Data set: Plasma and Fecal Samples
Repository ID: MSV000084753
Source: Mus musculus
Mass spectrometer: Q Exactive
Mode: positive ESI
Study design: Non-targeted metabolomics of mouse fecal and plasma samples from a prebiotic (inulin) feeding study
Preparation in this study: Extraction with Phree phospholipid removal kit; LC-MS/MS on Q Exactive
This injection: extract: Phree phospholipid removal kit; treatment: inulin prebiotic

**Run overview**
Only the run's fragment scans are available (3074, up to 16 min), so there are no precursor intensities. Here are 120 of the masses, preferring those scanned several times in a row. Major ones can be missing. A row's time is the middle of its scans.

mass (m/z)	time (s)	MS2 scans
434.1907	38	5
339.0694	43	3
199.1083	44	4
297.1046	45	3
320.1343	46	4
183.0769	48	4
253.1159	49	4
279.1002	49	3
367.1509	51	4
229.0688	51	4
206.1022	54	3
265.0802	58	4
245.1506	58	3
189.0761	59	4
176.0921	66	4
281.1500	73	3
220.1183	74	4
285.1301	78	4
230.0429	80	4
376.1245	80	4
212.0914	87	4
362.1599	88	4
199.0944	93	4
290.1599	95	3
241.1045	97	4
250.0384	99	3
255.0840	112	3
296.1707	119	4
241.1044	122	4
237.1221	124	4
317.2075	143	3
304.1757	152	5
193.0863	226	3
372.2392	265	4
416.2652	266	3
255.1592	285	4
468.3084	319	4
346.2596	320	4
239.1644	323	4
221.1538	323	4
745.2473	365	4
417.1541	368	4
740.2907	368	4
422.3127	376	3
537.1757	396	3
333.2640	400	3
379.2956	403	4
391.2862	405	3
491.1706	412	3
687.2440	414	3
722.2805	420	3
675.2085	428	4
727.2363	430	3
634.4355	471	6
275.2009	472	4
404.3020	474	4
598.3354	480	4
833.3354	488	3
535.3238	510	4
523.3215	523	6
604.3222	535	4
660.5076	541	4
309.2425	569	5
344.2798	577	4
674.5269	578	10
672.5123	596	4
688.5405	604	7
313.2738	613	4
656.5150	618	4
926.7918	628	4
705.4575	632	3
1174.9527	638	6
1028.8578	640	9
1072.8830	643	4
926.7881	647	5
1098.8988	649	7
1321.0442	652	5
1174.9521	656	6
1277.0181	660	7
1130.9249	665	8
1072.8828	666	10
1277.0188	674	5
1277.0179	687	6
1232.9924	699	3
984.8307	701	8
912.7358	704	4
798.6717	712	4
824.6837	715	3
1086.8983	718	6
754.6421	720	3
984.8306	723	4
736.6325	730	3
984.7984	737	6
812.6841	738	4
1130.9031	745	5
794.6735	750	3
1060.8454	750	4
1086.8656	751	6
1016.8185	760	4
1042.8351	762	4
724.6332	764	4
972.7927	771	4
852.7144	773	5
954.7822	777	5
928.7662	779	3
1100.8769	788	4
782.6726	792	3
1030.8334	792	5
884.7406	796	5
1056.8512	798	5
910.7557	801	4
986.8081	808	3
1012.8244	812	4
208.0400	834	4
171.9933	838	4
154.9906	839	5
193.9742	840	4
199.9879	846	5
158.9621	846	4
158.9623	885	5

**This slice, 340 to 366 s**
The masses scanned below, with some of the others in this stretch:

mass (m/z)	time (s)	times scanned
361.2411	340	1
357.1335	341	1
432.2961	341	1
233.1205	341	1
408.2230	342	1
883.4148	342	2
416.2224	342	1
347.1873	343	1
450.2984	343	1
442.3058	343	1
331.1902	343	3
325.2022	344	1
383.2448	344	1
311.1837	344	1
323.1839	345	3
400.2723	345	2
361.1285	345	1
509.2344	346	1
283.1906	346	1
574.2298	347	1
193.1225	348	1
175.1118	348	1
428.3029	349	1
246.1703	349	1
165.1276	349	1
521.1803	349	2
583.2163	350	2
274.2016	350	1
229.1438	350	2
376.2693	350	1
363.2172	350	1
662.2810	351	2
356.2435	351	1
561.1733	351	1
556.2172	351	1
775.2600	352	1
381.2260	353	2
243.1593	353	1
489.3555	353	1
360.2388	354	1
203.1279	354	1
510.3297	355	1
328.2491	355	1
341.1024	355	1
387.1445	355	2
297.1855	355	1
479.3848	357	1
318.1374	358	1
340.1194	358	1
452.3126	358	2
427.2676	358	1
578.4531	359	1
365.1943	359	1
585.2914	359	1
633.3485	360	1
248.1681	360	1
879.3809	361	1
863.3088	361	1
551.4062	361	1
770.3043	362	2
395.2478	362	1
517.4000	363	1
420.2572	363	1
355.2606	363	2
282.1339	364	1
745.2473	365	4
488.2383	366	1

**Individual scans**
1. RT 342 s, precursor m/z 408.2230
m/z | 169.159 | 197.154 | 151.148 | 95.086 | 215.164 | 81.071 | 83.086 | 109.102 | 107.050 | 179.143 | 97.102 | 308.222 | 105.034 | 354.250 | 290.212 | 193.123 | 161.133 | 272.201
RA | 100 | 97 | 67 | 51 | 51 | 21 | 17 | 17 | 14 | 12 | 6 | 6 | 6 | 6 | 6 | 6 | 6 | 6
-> Ion formula probably C18H34NO9+. (p = 0.80).
Assigned peaks:
m/z 215.164 C12H23O3+
m/z 197.154 C12H21O2+
m/z 193.123 C12H17O2+
m/z 179.143 C12H19O+
m/z 169.159 C11H21O+
m/z 161.133 C12H17+
m/z 151.148 C11H19+
m/z 109.102 C8H13+
m/z 107.050 C7H7O+
m/z 105.034 C7H5O+
m/z 97.102 C7H13+
m/z 95.086 C7H11+
m/z 83.086 C6H11+
m/z 81.071 C6H9+

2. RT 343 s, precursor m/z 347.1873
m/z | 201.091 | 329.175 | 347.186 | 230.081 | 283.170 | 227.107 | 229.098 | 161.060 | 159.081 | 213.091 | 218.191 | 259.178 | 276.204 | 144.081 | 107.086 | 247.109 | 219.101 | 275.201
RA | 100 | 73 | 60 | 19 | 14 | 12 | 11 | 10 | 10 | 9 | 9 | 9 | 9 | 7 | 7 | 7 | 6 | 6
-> [M+H]+ of C20H26O5; a weak lead is CC(O)(CO)c1ccc2c(c1)C(=O)CC1C(C)(C(=O)O)CCCC21C or something close to it. (p = 0.50). Likely class: Prenol lipids.
Possible structures for C20H26O5 [M+H]+ (probability):
CC(O)(CO)c1ccc2c(c1)C(=O)CC1C(C)(C(=O)O)CCCC21C, p=0.25
not listed, p=0.75
Assigned peaks:
m/z 347.186 C20H27O5+ (precursor)
m/z 329.175 C20H25O4+ loss of H2O
m/z 283.170 C19H23O2+ loss of CH2O2 + H2O
m/z 275.201 C18H27O2+ loss of C2O3
m/z 227.107 C15H15O2+
m/z 219.101 C13H15O3+
m/z 213.091 C14H13O2+
m/z 201.091 C13H13O2+
m/z 161.060 C10H9O2+
m/z 159.081 C11H11O+
m/z 107.086 C8H11+

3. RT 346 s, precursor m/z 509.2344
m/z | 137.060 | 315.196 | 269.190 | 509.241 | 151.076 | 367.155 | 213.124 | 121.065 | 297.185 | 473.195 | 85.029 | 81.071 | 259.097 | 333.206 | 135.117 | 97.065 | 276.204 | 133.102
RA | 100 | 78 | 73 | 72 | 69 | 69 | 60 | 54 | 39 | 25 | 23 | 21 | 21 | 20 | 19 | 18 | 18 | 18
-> Fragments with one fitting formula: 135.117 C10H15+, 133.102 C10H13+, 121.065 C8H9O+, 97.065 C6H9O+, 85.029 C4H5O2+, 81.071 C6H9+.

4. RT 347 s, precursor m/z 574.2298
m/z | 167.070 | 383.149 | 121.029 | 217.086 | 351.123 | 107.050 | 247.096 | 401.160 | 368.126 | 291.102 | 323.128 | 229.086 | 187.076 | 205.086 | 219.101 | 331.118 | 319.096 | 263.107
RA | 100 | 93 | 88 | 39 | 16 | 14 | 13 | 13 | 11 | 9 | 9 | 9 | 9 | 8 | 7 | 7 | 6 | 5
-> Likely formula C29H32O11 ([M+NH4]+, ion C29H36NO11+). (p = 0.98).
Possible structures for C29H32O11 [M+NH4]+ (probability):
SP(8-8)S, COc1cc(C(O)C2COC(c3cc(OC)c(O)c(OC)c3)C2COC(=O)c2ccc(O)cc2)cc(OC)c1O, p=0.25
not listed, p=0.75
Assigned peaks:
m/z 401.160 C22H25O7+
m/z 383.149 C22H23O6+
m/z 368.126 C21H20O6+•
m/z 351.123 C21H19O5+
m/z 331.118 C18H19O6+
m/z 323.128 C20H19O4+
m/z 319.096 C20H15O4+
m/z 291.102 C19H15O3+
m/z 263.107 C18H15O2+
m/z 247.096 C14H15O4+
m/z 229.086 C14H13O3+
m/z 219.101 C13H15O3+
m/z 217.086 C13H13O3+
m/z 205.086 C12H13O3+
m/z 187.076 C12H11O2+
m/z 167.070 C9H11O3+
m/z 121.029 C7H5O2+
m/z 107.050 C7H7O+

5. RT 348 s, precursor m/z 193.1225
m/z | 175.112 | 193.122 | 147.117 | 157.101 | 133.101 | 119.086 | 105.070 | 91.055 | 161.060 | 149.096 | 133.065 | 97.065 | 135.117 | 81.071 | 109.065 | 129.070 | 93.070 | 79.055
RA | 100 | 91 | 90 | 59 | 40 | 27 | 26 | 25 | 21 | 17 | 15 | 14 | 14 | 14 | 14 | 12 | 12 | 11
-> Composition C12H17O2+; not identified further. May be an in-source fragment. (p = 1.00).
Assigned peaks:
m/z 193.122 C12H17O2+ (precursor)
m/z 175.112 C12H15O+ loss of H2O
m/z 157.101 C12H13+ loss of 2 H2O
m/z 149.096 C10H13O+ loss of C2H4O
m/z 147.117 C11H15+ loss of CH2O2
m/z 135.117 C10H15+ loss of C2H2O2
m/z 133.101 C10H13+ loss of C2H4O2
m/z 133.065 C9H9O+ loss of C3H8O
m/z 129.070 C10H9+
m/z 119.086 C9H11+ loss of C3H6O2
m/z 109.065 C7H9O+ loss of C5H8O
m/z 105.070 C8H9+ loss of C4H8O2
m/z 97.065 C6H9O+ loss of C6H8O
m/z 93.070 C7H9+
m/z 91.055 C7H7+
m/z 81.071 C6H9+
m/z 79.055 C6H7+

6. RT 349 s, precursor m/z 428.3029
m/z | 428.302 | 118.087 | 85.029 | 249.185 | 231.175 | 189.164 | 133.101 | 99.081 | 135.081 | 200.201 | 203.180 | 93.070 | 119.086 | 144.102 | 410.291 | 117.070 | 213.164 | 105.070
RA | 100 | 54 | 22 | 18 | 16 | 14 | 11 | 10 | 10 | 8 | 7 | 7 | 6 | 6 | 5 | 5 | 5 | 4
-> CAR 16:2;O2, C23H41NO6, [M+H]+; acylcarnitine by its class-specific fragments. The places of the oxygens and of any double bond are not determined.
Assigned peaks:
m/z 428.302 C23H42NO6+ (precursor)
m/z 410.291 C23H40NO5+ loss of H2O
m/z 249.185 C16H25O2+
m/z 231.175 C16H23O+
m/z 213.164 C16H21+
m/z 203.180 C15H23+
m/z 200.201 C12H26NO+
m/z 189.164 C14H21+
m/z 144.102 C7H14NO2+
m/z 135.081 C9H11O+
m/z 133.101 C10H13+
m/z 119.086 C9H11+
m/z 118.087 C5H12NO2+
m/z 117.070 C9H9+
m/z 105.070 C8H9+
m/z 99.081 C6H11O+
m/z 93.070 C7H9+
m/z 85.029 C4H5O2+

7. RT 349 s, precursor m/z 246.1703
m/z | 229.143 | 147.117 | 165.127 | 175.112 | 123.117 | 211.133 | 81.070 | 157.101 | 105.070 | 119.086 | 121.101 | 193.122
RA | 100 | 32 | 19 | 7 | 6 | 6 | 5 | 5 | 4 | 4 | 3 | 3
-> Composition C12H24NO4+; not identified further. (p = 1.00). Likely class: Fatty Acyls.
Assigned peaks:
m/z 229.143 C12H21O4+ loss of NH3
m/z 211.133 C12H19O3+ loss of H2O + NH3
m/z 175.112 C12H15O+
m/z 165.127 C11H17O+
m/z 157.101 C12H13+
m/z 147.117 C11H15+
m/z 123.117 C9H15+
m/z 105.070 C8H9+
m/z 81.070 C6H9+

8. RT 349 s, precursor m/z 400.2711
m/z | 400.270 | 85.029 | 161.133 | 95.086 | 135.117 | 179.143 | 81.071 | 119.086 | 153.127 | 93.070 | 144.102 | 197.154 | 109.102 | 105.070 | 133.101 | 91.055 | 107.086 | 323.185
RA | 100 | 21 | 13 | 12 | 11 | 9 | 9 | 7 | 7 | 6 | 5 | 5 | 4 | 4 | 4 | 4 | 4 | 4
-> Fragments are those of a acylcarnitine. Mass fits CAR 14:2;O2, C21H37NO6, as [M+H]+. The places of the oxygens and of any double bond are not determined.
Assigned peaks:
m/z 400.270 C21H38NO6+ (precursor)
m/z 323.185 C18H27O5+
m/z 197.154 C12H21O2+
m/z 179.143 C12H19O+
m/z 161.133 C12H17+
m/z 153.127 C10H17O+
m/z 144.102 C7H14NO2+
m/z 135.117 C10H15+
m/z 133.101 C10H13+
m/z 119.086 C9H11+
m/z 109.102 C8H13+
m/z 107.086 C8H11+
m/z 105.070 C8H9+
m/z 95.086 C7H11+
m/z 93.070 C7H9+
m/z 91.055 C7H7+
m/z 85.029 C4H5O2+
m/z 81.071 C6H9+

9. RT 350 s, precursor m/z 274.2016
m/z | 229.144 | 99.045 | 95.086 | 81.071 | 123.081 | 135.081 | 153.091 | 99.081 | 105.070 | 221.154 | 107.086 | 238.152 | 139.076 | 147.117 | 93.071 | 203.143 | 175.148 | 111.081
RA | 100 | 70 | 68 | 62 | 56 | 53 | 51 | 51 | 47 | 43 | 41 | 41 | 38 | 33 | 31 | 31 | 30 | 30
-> Ion formula probably C14H28NO4+. (p = 0.80).
Assigned peaks:
m/z 229.144 C12H21O4+ loss of C2H7N
m/z 221.154 C14H21O2+ loss of 2 H2O + NH3
m/z 203.143 C14H19O+
m/z 175.148 C13H19+
m/z 147.117 C11H15+
m/z 139.076 C8H11O2+
m/z 135.081 C9H11O+
m/z 123.081 C8H11O+
m/z 111.081 C7H11O+
m/z 107.086 C8H11+
m/z 105.070 C8H9+
m/z 99.081 C6H11O+
m/z 99.045 C5H7O2+
m/z 95.086 C7H11+
m/z 93.071 C7H9+
m/z 81.071 C6H9+

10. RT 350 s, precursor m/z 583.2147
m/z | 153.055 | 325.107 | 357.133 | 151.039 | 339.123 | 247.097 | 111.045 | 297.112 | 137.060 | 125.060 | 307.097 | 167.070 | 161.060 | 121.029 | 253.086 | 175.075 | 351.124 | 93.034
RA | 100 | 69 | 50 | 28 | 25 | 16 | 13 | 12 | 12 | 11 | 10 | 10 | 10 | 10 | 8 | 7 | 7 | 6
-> Ion formula probably C31H35O11+. (p = 0.81).
Assigned peaks:
m/z 357.133 C20H21O6+
m/z 351.124 C21H19O5+
m/z 339.123 C20H19O5+
m/z 325.107 C19H17O5+
m/z 307.097 C19H15O4+
m/z 297.112 C18H17O4+
m/z 253.086 C16H13O3+
m/z 247.097 C14H15O4+
m/z 175.075 C11H11O2+
m/z 167.070 C9H11O3+
m/z 161.060 C10H9O2+
m/z 153.055 C8H9O3+
m/z 151.039 C8H7O3+
m/z 137.060 C8H9O2+
m/z 125.060 C7H9O2+
m/z 121.029 C7H5O2+
m/z 111.045 C6H7O2+
m/z 93.034 C6H5O+

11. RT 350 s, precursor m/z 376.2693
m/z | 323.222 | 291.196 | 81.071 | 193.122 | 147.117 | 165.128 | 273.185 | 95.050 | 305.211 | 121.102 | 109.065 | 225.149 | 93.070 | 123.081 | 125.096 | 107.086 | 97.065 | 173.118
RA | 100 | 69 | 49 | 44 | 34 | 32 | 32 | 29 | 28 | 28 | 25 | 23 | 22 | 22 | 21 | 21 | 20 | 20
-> Likely formula C19H34O6 ([M+NH4]+, ion C19H38NO6+). (p = 0.98).
Assigned peaks:
m/z 323.222 C19H31O4+ loss of 2 H2O + NH3
m/z 305.211 C19H29O3+
m/z 291.196 C18H27O3+
m/z 273.185 C18H25O2+
m/z 193.122 C12H17O2+
m/z 173.118 C9H17O3+
m/z 165.128 C11H17O+
m/z 147.117 C11H15+
m/z 125.096 C8H13O+
m/z 123.081 C8H11O+
m/z 121.102 C9H13+
m/z 109.065 C7H9O+
m/z 107.086 C8H11+
m/z 97.065 C6H9O+
m/z 95.050 C6H7O+
m/z 93.070 C7H9+
m/z 81.071 C6H9+

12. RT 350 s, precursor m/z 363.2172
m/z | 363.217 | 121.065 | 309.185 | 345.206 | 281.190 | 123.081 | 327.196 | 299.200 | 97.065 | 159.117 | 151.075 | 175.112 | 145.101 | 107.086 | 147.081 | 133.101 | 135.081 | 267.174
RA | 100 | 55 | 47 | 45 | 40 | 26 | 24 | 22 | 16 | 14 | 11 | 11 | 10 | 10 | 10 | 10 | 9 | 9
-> Composition C21H31O5+; not identified further. (p = 1.00). Likely class: Steroids and steroid derivatives.
Assigned peaks:
m/z 363.217 C21H31O5+ (precursor)
m/z 345.206 C21H29O4+ loss of H2O
m/z 327.196 C21H27O3+ loss of 2 H2O
m/z 309.185 C21H25O2+ loss of 3 H2O
m/z 299.200 C20H27O2+ loss of CH2O2 + H2O
m/z 281.190 C20H25O+
m/z 267.174 C19H23O+
m/z 175.112 C12H15O+
m/z 159.117 C12H15+
m/z 151.075 C9H11O2+
m/z 147.081 C10H11O+
m/z 145.101 C11H13+
m/z 135.081 C9H11O+
m/z 133.101 C10H13+
m/z 123.081 C8H11O+
m/z 121.065 C8H9O+
m/z 107.086 C8H11+
m/z 97.065 C6H9O+

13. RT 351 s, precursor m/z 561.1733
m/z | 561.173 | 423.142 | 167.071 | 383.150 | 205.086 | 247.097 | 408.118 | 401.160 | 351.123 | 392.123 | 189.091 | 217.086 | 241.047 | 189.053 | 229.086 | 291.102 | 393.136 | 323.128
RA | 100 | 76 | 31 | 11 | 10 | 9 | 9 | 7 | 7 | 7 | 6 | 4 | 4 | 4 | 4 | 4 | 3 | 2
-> Likely formula C29H30O10 ([M+Na]+, ion C29H30NaO10+). Another ion of the same compound would help confirm this. (p = 0.93).
Assigned peaks:
m/z 561.173 C29H30NaO10+ (precursor)
m/z 423.142 C22H24NaO7+
m/z 408.118 C21H21NaO7+•
m/z 383.150 C22H23O6+
m/z 351.123 C21H19O5+
m/z 291.102 C19H15O3+
m/z 247.097 C14H15O4+
m/z 241.047 C12H10NaO4+
m/z 229.086 C14H13O3+
m/z 217.086 C13H13O3+
m/z 205.086 C12H13O3+
m/z 189.091 C12H13O2+
m/z 189.053 C9H10NaO3+
m/z 167.071 C9H11O3+

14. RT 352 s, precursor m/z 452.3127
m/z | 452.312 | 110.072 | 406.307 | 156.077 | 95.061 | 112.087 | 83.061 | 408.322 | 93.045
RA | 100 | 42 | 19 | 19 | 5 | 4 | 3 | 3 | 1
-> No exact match. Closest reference: FA 14:1 amide of histidine ([M+H]+ 364.2595), shifted by +88.0524 (+C4H8O2). That gives C24H41N3O5 ([M+H]+). Treat the relationship as a lead only.
Assigned peaks:
m/z 452.312 C24H42N3O5+ (precursor)
m/z 406.307 C23H40N3O3+ loss of CH2O2
m/z 156.077 C6H10N3O2+
m/z 110.072 C5H8N3+
m/z 95.061 C5H7N2+
m/z 93.045 C5H5N2+
m/z 83.061 C4H7N2+

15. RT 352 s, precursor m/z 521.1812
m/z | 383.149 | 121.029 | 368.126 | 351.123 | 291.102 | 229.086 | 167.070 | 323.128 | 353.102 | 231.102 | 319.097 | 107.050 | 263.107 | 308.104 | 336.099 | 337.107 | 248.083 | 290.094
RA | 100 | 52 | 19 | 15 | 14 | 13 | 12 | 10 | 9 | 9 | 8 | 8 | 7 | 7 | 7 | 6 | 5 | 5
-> Likely formula C29H28O9 ([M+H]+, ion C29H29O9+). (p = 0.71).
Assigned peaks:
m/z 383.149 C22H23O6+
m/z 368.126 C21H20O6+•
m/z 353.102 C20H17O6+
m/z 351.123 C21H19O5+
m/z 337.107 C20H17O5+
m/z 323.128 C20H19O4+
m/z 319.097 C20H15O4+
m/z 291.102 C19H15O3+
m/z 263.107 C18H15O2+
m/z 231.102 C14H15O3+
m/z 229.086 C14H13O3+
m/z 167.070 C9H11O3+
m/z 121.029 C7H5O2+
m/z 107.050 C7H7O+

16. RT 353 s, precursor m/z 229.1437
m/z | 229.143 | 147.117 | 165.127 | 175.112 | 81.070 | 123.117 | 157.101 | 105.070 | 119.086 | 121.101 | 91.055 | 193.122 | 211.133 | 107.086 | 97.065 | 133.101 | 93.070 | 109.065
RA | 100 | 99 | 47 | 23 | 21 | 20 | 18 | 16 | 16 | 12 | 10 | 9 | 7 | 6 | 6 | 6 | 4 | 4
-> Tentative: FA 12:2;O2 (C12H20O4, [M+H]+). (fatty acid).
Assigned peaks:
m/z 229.143 C12H21O4+ (precursor)
m/z 193.122 C12H17O2+ loss of 2 H2O
m/z 175.112 C12H15O+ loss of 3 H2O
m/z 165.127 C11H17O+ loss of CH2O2 + H2O
m/z 157.101 C12H13+
m/z 147.117 C11H15+
m/z 133.101 C10H13+
m/z 123.117 C9H15+
m/z 121.101 C9H13+
m/z 119.086 C9H11+
m/z 109.065 C7H9O+
m/z 107.086 C8H11+
m/z 105.070 C8H9+
m/z 97.065 C6H9O+
m/z 93.070 C7H9+
m/z 91.055 C7H7+
m/z 81.070 C6H9+

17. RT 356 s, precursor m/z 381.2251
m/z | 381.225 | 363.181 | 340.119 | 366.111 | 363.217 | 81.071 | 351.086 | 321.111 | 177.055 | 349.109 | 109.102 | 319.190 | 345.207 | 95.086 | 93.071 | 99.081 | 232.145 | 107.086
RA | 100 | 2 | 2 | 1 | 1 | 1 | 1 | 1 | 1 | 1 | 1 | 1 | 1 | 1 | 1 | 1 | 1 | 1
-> Appears at about the same time as scan 11, and together they fit one molecule, C19H34O6, as [M+NH4]+ there and [M+Na]+ here. So this ion is probably C19H34NaO6+.

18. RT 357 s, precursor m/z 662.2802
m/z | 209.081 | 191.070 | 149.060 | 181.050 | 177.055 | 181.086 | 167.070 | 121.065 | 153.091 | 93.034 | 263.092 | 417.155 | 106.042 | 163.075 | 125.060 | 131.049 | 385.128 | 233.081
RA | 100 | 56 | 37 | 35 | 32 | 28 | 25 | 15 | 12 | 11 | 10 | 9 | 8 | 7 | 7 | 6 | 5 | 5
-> Likely formula C33H40O13 ([M+NH4]+, ion C33H44NO13+). (p = 1.00).
Assigned peaks:
m/z 417.155 C22H25O8+
m/z 385.128 C21H21O7+
m/z 263.092 C14H15O5+
m/z 233.081 C13H13O4+
m/z 209.081 C11H13O4+
m/z 191.070 C11H11O3+
m/z 181.086 C10H13O3+
m/z 181.050 C9H9O4+
m/z 177.055 C10H9O3+
m/z 167.070 C9H11O3+
m/z 163.075 C10H11O2+
m/z 153.091 C9H13O2+
m/z 149.060 C9H9O2+
m/z 131.049 C9H7O+
m/z 125.060 C7H9O2+
m/z 121.065 C8H9O+
m/z 93.034 C6H5O+

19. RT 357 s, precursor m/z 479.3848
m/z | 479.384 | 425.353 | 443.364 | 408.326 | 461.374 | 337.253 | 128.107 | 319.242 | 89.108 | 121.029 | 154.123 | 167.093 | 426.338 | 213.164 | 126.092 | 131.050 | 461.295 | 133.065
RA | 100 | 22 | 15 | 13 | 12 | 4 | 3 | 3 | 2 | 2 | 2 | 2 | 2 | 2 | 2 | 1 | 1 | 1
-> [M+H]+ of C28H50N2O4. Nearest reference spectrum Putrescine-CA, CC(CCC(=O)NCCCCN)C1CCC2C3C(O)CC4CC(O)CCC4(C)C3CC(O)C12C; the fit is partial, so an isomer is as likely.
Assigned peaks:
m/z 479.384 C28H51N2O4+ (precursor)
m/z 461.374 C28H49N2O3+ loss of H2O
m/z 443.364 C28H47N2O2+ loss of 2 H2O
m/z 426.338 C28H44NO2+ loss of 2 H2O + NH3
m/z 425.353 C28H45N2O+ loss of 3 H2O
m/z 408.326 C28H42NO+
m/z 213.164 C16H21+
m/z 154.123 C9H16NO+
m/z 128.107 C7H14NO+
m/z 126.092 C7H12NO+
m/z 89.108 C4H13N2+

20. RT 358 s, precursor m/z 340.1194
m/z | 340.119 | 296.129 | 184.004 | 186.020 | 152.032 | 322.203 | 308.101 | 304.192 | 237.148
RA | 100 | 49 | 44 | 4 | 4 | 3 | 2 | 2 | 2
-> Ranked ion formulas (unconfirmed): C19H18NO5+ 0.75; C14H23NNaO5S+ 0.09. If right, neutral C19H17NO5, [M+H]+. Mass differences fit CO2 to 296.129.

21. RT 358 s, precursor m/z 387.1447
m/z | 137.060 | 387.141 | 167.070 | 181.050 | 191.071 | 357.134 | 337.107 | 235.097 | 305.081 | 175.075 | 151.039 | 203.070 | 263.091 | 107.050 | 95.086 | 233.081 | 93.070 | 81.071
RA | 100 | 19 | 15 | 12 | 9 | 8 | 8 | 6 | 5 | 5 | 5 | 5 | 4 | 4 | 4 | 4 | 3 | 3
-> Composition C21H23O7+; not identified further. (p = 1.00).
Assigned peaks:
m/z 387.141 C21H23O7+ (precursor)
m/z 357.134 C20H21O6+ loss of CH2O
m/z 337.107 C20H17O5+
m/z 305.081 C19H13O4+
m/z 263.091 C14H15O5+
m/z 235.097 C13H15O4+
m/z 203.070 C12H11O3+
m/z 191.071 C11H11O3+
m/z 181.050 C9H9O4+
m/z 175.075 C11H11O2+
m/z 167.070 C9H11O3+
m/z 151.039 C8H7O3+
m/z 137.060 C8H9O2+

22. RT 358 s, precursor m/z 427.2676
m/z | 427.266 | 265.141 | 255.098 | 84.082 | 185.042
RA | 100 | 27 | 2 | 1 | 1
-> Ion formula probably C21H40NaO7+. Another ion of the same compound would help confirm this. (p = 0.53).
Assigned peaks:
m/z 427.266 C21H40NaO7+ (precursor)
m/z 265.141 C13H22NaO4+
m/z 185.042 C6H10NaO5+

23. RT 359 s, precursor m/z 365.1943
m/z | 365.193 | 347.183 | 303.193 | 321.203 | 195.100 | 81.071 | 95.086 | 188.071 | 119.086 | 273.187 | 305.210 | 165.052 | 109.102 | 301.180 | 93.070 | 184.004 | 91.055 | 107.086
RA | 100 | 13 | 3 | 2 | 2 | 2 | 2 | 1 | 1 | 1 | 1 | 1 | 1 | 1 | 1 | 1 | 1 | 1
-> Likely formula C18H30O6 ([M+Na]+, ion C18H30NaO6+). (p = 0.97).
Possible structures for C18H30O6 [M+Na]+ (probability):
CC(=CC(=O)O)CC1CCC(CC2OC2C(C)C(C)O)C(O)C1O, p=0.07
2,3-Dinor-TXB2 (LMFA03030003), CCCCCC(O)C=CC1OC(O)CC(O)C1CC=CCC(=O)O, p=0.06
CC(=CCC(O)C(C)C)C(=O)C(C)C1CCC(O)C(O)CC(=O)O1, p=0.04
not listed, p=0.83
Assigned peaks:
m/z 365.193 C18H30NaO6+ (precursor)
m/z 347.183 C18H28NaO5+ loss of H2O
m/z 321.203 C17H30NaO4+ loss of CO2
m/z 303.193 C17H28NaO3+ loss of CH2O3
m/z 273.187 C18H25O2+
m/z 195.100 C9H16NaO3+
m/z 165.052 C7H10NaO3+
m/z 119.086 C9H11+
m/z 109.102 C8H13+
m/z 107.086 C8H11+
m/z 95.086 C7H11+
m/z 93.070 C7H9+
m/z 91.055 C7H7+
m/z 81.071 C6H9+

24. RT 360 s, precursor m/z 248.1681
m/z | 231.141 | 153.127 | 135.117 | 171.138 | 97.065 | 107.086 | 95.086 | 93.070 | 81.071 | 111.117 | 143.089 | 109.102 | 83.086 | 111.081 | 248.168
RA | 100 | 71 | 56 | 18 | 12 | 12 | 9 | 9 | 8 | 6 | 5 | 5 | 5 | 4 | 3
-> Ion formula probably C12H26NO2S+. (p = 0.80).
Assigned peaks:
m/z 248.168 C12H26NO2S+ (precursor)
m/z 231.141 C12H23O2S+ loss of NH3
m/z 171.138 C10H19O2+ loss of C2H7NS
m/z 153.127 C10H17O+
m/z 143.089 C8H15S+
m/z 135.117 C10H15+
m/z 111.117 C8H15+
m/z 111.081 C7H11O+
m/z 109.102 C8H13+
m/z 107.086 C8H11+
m/z 97.065 C6H9O+
m/z 95.086 C7H11+
m/z 93.070 C7H9+
m/z 83.086 C6H11+
m/z 81.071 C6H9+

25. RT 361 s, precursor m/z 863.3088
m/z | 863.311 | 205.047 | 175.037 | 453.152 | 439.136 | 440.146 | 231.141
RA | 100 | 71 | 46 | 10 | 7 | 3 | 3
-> Ion formula probably C43H52NaO17+. (p = 0.66).
Assigned peaks:
m/z 863.311 C43H52NaO17+ (precursor)
m/z 453.152 C23H26NaO8+
m/z 205.047 C9H10NaO4+
m/z 175.037 C8H8NaO3+

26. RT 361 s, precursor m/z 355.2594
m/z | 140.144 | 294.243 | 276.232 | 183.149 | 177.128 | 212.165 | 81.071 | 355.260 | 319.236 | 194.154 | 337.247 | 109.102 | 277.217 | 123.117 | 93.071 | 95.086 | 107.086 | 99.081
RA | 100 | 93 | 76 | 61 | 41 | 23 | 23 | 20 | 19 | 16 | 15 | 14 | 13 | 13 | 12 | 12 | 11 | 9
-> The ion is best explained as C19H35N2O4+.
Assigned peaks:
m/z 355.260 C19H35N2O4+ (precursor)
m/z 294.243 C18H32NO2+ loss of CH3NO2
m/z 277.217 C18H29O2+ loss of CH6N2O2
m/z 276.232 C18H30NO+ loss of CH5NO3
m/z 212.165 C12H22NO2+
m/z 194.154 C12H20NO+
m/z 183.149 C10H19N2O+
m/z 177.128 C12H17O+
m/z 140.144 C9H18N+
m/z 123.117 C9H15+
m/z 109.102 C8H13+
m/z 107.086 C8H11+
m/z 99.081 C6H11O+
m/z 95.086 C7H11+
m/z 93.071 C7H9+
m/z 81.071 C6H9+

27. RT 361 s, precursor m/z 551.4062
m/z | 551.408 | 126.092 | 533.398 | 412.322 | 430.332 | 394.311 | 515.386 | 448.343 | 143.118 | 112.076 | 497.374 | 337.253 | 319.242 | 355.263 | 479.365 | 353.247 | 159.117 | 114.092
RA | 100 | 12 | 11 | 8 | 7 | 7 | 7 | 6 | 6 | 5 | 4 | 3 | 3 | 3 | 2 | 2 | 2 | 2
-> Likely formula C31H54N2O6 ([M+H]+, ion C31H55N2O6+). (p = 0.92). Likely class: Steroids and steroid derivatives.
Possible structures for C31H54N2O6 [M+H]+ (probability):
CC(CCC(=O)NCCCNCCCC(=O)O)C1CCC2C3C(O)CC4CC(O)CCC4(C)C3CC(O)C12C (in silico), p=0.15
not listed, p=0.85
Assigned peaks:
m/z 551.408 C31H55N2O6+ (precursor)
m/z 533.398 C31H53N2O5+ loss of H2O
m/z 515.386 C31H51N2O4+ loss of 2 H2O
m/z 497.374 C31H49N2O3+ loss of 3 H2O
m/z 479.365 C31H47N2O2+
m/z 448.343 C27H46NO4+
m/z 430.332 C27H44NO3+
m/z 159.117 C12H15+
m/z 143.118 C7H15N2O+
m/z 126.092 C7H12NO+
m/z 114.092 C6H12NO+
m/z 112.076 C6H10NO+

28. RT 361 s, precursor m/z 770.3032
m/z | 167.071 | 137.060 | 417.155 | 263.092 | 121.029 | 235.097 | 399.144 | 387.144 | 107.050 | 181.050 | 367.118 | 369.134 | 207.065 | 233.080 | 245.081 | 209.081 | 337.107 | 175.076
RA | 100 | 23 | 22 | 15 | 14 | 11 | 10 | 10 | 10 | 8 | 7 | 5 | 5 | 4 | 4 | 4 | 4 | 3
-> Likely formula C39H44O15 ([M+NH4]+, ion C39H48NO15+). (p = 0.94). Likely class: Furanoid lignans.
Possible structures for C39H44O15 [M+NH4]+ (probability):
COc1cc(C(O)C(CO)Oc2c(OC)cc(C3OCC(C(O)c4cc(OC)c(O)c(OC)c4)C3COC(=O)c3ccc(O)cc3)cc2OC)ccc1O, p=0.20
not listed, p=0.80
Assigned peaks:
m/z 417.155 C22H25O8+
m/z 399.144 C22H23O7+
m/z 387.144 C21H23O7+
m/z 369.134 C21H21O6+
m/z 367.118 C21H19O6+
m/z 263.092 C14H15O5+
m/z 235.097 C13H15O4+
m/z 233.080 C13H13O4+
m/z 207.065 C11H11O4+
m/z 181.050 C9H9O4+
m/z 167.071 C9H11O3+
m/z 137.060 C8H9O2+
m/z 121.029 C7H5O2+
m/z 107.050 C7H7O+

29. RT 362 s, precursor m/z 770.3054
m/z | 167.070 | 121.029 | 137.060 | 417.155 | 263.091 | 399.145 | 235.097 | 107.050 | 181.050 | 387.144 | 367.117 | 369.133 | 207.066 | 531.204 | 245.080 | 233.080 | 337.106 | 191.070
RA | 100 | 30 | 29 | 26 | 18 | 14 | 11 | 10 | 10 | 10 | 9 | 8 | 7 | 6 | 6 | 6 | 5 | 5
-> Likely formula C39H44O15 ([M+NH4]+, ion C39H48NO15+). (p = 0.93). Likely class: Furanoid lignans.
Possible structures for C39H44O15 [M+NH4]+ (probability):
COc1cc(C(O)C(CO)Oc2c(OC)cc(C3OCC(C(O)c4cc(OC)c(O)c(OC)c4)C3COC(=O)c3ccc(O)cc3)cc2OC)ccc1O, p=0.20
not listed, p=0.80
Assigned peaks:
m/z 531.204 C31H31O8+
m/z 417.155 C22H25O8+
m/z 399.145 C22H23O7+
m/z 387.144 C21H23O7+
m/z 369.133 C21H21O6+
m/z 367.117 C21H19O6+
m/z 263.091 C14H15O5+
m/z 245.080 C14H13O4+
m/z 235.097 C13H15O4+
m/z 207.066 C11H11O4+
m/z 191.070 C11H11O3+
m/z 181.050 C9H9O4+
m/z 167.070 C9H11O3+
m/z 137.060 C8H9O2+
m/z 121.029 C7H5O2+
m/z 107.050 C7H7O+

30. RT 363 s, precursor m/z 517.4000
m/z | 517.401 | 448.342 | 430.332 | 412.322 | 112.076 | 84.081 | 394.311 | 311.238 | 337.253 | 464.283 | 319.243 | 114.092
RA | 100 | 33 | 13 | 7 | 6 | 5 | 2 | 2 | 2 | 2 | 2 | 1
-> Fragments with one fitting formula: 112.076 C6H10NO+, 84.081 C5H10N+.

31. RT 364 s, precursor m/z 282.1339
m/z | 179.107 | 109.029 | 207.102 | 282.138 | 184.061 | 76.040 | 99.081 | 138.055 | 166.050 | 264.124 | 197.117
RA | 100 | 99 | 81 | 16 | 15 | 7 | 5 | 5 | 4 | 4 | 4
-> Likely formula C14H19NO5 ([M+H]+, ion C14H20NO5+). (p = 0.83). Likely class: Carboxylic acids and derivatives.
Assigned peaks:
m/z 207.102 C12H15O3+ loss of C2H5NO2
m/z 184.061 C8H10NO4+ loss of C6H10O
m/z 179.107 C11H15O2+
m/z 166.050 C8H8NO3+
m/z 138.055 C7H8NO2+
m/z 109.029 C6H5O2+
m/z 99.081 C6H11O+
m/z 76.040 C2H6NO2+

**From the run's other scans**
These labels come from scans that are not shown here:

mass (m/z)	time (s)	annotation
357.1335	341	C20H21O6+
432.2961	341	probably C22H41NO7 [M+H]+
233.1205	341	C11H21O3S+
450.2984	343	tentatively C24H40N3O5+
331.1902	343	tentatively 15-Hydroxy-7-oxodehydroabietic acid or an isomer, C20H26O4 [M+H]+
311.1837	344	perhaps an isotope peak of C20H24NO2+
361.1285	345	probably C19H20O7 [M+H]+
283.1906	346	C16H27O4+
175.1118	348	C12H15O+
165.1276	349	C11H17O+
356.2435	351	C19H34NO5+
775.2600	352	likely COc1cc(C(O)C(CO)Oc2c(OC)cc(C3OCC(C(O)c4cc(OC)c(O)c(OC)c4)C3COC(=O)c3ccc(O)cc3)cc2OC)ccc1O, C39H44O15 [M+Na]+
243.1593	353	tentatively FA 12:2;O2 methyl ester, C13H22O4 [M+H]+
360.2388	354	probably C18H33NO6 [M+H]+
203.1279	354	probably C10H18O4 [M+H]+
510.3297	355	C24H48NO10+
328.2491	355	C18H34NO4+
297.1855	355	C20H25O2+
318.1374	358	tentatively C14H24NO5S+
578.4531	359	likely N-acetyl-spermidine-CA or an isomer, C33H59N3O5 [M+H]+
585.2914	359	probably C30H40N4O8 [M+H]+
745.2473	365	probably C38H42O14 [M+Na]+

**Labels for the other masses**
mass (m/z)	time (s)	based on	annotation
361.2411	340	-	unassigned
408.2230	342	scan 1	tentatively C18H34NO9+
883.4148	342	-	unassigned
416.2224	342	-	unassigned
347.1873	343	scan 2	tentatively CC(O)(CO)c1ccc2c(c1)C(=O)CC1C(C)(C(=O)O)CCCC21C or an isomer, C20H26O5 [M+H]+
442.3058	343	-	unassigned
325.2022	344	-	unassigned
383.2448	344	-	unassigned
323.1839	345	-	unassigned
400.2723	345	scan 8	CAR 14:2;O2, C21H37NO6 [M+H]+
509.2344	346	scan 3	unassigned
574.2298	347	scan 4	probably C29H32O11 [M+NH4]+
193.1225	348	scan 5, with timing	probably [M+H-2H2O]+ of the molecule that gives 229.1438 (tentatively FA 12:2;O2 or an isomer)
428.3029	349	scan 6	CAR 16:2;O2, C23H41NO6 [M+H]+
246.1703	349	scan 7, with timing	probably [M+NH4]+ of the molecule that gives 229.1438 (tentatively FA 12:2;O2 or an isomer)
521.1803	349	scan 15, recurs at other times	probably C29H28O9 [M+H]+ (perhaps background, or a peak's tail)
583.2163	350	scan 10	tentatively C31H35O11+
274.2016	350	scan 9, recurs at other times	tentatively C14H28NO4+ (perhaps background, or a peak's tail)
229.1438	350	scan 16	tentatively FA 12:2;O2 or an isomer, C12H20O4 [M+H]+
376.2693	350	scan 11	probably C19H34O6 [M+NH4]+
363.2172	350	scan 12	C21H31O5+
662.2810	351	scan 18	probably C33H40O13 [M+NH4]+
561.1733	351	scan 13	probably C29H30O10 [M+Na]+
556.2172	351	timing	probably [M+NH4]+ of the molecule that gives 561.1733 (C29H30O10)
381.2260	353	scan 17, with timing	probably [M+Na]+ of the molecule that gives 376.2693 (C19H34O6)
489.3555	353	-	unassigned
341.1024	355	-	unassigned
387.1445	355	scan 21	C21H23O7+
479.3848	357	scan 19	tentatively Putrescine-CA or an isomer, C28H50N2O4 [M+H]+
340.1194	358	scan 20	unassigned
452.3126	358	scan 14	probably C24H41N3O5 [M+H]+
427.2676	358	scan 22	tentatively C21H40NaO7+
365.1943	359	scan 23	probably C18H30O6 [M+Na]+
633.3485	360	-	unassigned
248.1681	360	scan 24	tentatively C12H26NO2S+
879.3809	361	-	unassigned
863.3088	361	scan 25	tentatively C43H52NaO17+
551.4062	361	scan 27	probably C31H54N2O6 [M+H]+
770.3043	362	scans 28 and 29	probably C39H44O15 [M+NH4]+
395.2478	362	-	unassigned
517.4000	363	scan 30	unassigned
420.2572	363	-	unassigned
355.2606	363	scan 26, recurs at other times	C19H35N2O4+ (perhaps background, or a peak's tail)
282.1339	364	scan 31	probably C14H19NO5 [M+H]+
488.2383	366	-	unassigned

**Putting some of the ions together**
- At 350 s, 3 masses probably come from one molecule, tentatively FA 12:2;O2 or an isomer (C12H20O4): 229.1438 [M+H]+, 246.1703 [M+NH4]+ and 193.1225 [M+H-2H2O]+.
- At 350 s, 2 masses probably come from one molecule, C19H34O6: 376.2693 [M+NH4]+ and 381.2260 [M+Na]+.
- At 351 s, 2 masses probably come from one molecule, C29H30O10: 561.1733 [M+Na]+ and 556.2172 [M+NH4]+.